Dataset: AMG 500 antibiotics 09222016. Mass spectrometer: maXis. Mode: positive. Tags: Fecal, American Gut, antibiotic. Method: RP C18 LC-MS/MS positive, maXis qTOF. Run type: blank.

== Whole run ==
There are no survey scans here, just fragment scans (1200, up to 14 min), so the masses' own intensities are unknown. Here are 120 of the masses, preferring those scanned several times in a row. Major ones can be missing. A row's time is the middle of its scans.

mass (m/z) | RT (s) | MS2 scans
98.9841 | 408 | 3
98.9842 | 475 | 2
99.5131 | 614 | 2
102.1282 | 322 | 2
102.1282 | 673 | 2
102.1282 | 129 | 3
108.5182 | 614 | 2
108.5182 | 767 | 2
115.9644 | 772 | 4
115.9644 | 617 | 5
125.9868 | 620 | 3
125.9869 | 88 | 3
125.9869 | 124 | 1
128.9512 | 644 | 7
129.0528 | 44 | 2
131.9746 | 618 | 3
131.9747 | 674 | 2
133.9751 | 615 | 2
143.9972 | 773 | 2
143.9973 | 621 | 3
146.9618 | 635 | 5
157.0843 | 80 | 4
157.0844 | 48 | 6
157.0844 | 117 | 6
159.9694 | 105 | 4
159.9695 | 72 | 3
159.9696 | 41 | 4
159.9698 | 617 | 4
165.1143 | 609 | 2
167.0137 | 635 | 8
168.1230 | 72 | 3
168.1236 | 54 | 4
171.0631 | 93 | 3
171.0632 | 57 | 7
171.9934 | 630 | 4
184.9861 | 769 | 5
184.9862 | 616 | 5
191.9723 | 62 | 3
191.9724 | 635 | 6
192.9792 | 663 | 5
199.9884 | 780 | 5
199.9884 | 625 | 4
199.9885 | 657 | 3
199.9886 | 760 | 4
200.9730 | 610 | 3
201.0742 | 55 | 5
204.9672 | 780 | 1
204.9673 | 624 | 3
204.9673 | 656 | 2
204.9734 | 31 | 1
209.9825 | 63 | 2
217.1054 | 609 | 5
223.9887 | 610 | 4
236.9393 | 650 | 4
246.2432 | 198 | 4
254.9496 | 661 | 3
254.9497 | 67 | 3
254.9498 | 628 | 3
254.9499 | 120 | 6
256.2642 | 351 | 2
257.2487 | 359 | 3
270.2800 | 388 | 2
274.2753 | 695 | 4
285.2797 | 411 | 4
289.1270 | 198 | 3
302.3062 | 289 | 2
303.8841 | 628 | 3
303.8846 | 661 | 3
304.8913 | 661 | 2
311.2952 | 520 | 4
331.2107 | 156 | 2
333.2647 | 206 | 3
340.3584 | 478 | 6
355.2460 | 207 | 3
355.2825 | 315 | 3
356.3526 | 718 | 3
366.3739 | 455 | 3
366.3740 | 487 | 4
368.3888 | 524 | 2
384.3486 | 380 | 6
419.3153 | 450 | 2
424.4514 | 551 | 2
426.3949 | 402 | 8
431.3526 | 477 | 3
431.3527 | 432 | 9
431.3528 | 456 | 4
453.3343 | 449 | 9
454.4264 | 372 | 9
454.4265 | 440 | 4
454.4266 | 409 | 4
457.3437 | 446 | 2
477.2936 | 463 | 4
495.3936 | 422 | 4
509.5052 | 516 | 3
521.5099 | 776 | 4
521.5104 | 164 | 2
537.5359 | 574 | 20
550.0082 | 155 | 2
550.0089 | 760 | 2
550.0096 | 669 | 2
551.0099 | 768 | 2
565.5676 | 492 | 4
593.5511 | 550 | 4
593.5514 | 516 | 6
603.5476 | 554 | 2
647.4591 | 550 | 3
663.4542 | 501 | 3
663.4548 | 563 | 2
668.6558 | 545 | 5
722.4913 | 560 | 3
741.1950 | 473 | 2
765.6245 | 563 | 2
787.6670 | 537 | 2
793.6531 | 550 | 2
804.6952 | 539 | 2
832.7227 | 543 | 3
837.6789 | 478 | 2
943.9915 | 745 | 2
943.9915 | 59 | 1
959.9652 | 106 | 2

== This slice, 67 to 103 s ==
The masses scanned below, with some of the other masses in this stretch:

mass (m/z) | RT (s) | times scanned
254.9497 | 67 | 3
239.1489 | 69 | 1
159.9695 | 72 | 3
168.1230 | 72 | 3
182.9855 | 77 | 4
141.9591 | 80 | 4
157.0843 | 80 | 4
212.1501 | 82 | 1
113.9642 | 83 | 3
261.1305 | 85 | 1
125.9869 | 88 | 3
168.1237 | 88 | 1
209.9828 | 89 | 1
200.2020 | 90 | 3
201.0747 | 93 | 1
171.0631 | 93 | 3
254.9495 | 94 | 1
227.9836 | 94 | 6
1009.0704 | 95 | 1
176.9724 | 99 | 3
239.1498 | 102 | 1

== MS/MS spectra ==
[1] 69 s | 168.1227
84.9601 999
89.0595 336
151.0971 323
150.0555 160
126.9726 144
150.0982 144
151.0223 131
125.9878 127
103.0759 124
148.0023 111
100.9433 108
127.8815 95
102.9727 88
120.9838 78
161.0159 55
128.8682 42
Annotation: Ion formula probably C6H18NO4+. Some main peaks are unassigned, so the spectrum may be mixed.

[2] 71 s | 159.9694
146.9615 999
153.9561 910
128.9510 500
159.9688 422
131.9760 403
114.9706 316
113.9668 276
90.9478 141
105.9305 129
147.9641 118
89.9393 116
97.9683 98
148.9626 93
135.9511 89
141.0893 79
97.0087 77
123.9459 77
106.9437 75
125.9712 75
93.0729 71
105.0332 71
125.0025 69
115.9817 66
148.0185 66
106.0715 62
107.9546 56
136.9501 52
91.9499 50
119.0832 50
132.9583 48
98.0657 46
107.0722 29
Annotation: Reads as inorganic or metal-containing ion. A better scan would help confirm this.

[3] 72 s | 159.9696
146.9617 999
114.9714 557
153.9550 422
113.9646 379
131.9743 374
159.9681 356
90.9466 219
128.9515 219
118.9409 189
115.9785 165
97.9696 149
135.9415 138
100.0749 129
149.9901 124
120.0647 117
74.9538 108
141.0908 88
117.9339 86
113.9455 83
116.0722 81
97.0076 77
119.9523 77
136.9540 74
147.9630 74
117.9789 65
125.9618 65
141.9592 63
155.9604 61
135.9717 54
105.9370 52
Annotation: Reads as inorganic or metal-containing ion.

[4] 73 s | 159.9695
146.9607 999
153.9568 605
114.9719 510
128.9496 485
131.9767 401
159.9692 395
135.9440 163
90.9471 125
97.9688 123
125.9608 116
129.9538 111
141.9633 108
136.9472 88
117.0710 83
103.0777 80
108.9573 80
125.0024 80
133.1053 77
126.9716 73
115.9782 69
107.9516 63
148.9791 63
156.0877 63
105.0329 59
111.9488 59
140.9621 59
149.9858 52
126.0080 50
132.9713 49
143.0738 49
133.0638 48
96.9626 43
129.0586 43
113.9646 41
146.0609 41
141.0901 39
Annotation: Reads as inorganic or metal-containing ion.

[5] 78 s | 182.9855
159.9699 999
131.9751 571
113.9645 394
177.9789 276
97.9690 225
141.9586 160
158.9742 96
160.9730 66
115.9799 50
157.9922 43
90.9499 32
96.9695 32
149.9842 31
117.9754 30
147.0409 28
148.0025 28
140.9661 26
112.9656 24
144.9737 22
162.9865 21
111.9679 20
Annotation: Reads as inorganic or metal-containing ion.

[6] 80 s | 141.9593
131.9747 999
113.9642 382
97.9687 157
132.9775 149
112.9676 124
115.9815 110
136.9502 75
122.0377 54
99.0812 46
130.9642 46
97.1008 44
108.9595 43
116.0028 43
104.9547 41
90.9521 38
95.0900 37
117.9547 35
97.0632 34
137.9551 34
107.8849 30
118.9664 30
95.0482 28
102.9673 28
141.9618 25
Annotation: Reads as inorganic or metal-containing ion.

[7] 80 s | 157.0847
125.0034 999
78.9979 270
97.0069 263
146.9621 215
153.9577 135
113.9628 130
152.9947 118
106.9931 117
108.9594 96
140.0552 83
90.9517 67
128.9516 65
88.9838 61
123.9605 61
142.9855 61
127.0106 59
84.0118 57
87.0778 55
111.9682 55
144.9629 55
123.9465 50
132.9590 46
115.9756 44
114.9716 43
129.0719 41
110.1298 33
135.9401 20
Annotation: Ion formula probably C6H14NaO3+. The call may need more than this one scan. Some main peaks are unassigned, so the spectrum may be mixed.

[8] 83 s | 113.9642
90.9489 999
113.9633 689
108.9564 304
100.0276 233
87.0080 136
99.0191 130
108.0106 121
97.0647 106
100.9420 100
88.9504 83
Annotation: Probably not a sample metabolite as such: iron adduct ion, FeC2H4NO+. A better scan would help confirm this.

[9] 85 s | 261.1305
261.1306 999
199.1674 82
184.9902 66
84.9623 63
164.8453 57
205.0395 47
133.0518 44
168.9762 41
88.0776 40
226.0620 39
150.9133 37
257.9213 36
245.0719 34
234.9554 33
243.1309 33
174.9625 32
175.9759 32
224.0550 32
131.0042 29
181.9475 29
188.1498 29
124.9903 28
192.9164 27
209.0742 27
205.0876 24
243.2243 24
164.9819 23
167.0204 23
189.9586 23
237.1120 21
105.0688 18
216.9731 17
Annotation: Ion formula probably C10H22NaO6+. Another ion of the same compound would help confirm this.

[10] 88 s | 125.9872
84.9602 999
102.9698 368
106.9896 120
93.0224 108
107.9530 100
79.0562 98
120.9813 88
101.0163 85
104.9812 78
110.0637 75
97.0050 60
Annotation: Probably not a sample metabolite as such: calcium adduct ion, CaC3H4NO2+.

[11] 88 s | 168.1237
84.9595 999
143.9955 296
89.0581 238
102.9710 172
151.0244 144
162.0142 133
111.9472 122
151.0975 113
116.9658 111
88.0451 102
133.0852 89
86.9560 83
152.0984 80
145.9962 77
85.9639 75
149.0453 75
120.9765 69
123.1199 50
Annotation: Ion C6H18NO4+, likely [M+NH4]+ of C6H14O4; structure open. Some main peaks are unassigned, so the spectrum may be mixed.

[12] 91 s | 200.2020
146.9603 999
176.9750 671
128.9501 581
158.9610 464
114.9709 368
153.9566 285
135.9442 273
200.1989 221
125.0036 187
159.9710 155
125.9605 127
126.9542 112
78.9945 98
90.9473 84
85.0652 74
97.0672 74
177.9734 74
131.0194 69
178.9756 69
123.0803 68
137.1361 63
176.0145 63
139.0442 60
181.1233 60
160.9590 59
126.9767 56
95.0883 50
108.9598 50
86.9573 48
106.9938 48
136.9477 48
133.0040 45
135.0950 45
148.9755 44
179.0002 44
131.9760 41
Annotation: Ion formula probably C12H26NO+. The call may need more than this one scan. Some main peaks are unassigned, so the spectrum may be mixed.

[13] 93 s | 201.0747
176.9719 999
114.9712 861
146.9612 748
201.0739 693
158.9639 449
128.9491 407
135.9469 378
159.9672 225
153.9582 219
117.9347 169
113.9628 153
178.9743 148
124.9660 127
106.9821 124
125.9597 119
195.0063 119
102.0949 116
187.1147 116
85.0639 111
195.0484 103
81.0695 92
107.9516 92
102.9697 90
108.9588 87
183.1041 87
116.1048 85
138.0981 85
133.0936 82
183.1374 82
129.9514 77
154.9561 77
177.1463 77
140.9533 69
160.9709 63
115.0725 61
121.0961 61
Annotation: Reads as inorganic or metal-containing ion.

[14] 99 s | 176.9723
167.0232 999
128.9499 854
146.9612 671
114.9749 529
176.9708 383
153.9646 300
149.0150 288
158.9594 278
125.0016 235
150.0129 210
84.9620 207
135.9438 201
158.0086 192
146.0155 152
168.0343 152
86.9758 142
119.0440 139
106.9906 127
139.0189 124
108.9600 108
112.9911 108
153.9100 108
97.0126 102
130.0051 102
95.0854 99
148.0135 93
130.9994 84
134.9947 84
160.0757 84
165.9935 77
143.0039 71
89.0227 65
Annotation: Mass differences fit CH2O to 146.9612. No confident formula. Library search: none.

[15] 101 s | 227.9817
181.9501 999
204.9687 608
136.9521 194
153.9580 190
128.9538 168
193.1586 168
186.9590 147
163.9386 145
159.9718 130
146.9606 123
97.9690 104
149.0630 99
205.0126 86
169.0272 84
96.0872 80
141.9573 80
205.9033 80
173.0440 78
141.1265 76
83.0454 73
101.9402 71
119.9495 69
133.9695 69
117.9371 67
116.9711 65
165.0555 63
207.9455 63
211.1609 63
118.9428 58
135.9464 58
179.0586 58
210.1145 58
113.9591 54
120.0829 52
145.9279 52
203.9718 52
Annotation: Reads as inorganic or metal-containing ion.

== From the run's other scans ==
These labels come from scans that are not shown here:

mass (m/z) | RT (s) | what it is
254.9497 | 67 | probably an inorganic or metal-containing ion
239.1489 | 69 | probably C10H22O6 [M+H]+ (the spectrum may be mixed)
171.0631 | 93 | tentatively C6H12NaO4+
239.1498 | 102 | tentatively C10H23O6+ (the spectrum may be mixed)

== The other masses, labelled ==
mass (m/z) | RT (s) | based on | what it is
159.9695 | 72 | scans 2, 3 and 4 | probably an inorganic or metal-containing ion
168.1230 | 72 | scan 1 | tentatively C6H18NO4+ (the spectrum may be mixed)
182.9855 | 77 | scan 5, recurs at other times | probably an inorganic or metal-containing ion (perhaps background, or a peak's tail)
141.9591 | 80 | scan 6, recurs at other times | probably an inorganic or metal-containing ion (perhaps background, or a peak's tail)
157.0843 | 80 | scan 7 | tentatively C6H14NaO3+ (the spectrum may be mixed)
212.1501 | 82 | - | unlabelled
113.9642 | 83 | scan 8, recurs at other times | probably an iron adduct ion (perhaps background, or a peak's tail)
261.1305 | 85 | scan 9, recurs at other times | tentatively C10H22NaO6+ (perhaps background, or a peak's tail)
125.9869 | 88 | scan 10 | probably a calcium adduct ion
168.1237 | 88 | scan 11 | probably C6H14O4 [M+NH4]+ (the spectrum may be mixed)
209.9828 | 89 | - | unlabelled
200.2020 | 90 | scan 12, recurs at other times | tentatively C12H26NO+ (the spectrum may be mixed) (perhaps background, or a peak's tail)
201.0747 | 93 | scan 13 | probably an inorganic or metal-containing ion
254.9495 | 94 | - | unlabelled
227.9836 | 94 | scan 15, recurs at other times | probably an inorganic or metal-containing ion (perhaps background, or a peak's tail)
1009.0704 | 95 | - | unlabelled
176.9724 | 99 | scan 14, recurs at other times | unlabelled (perhaps background, or a peak's tail)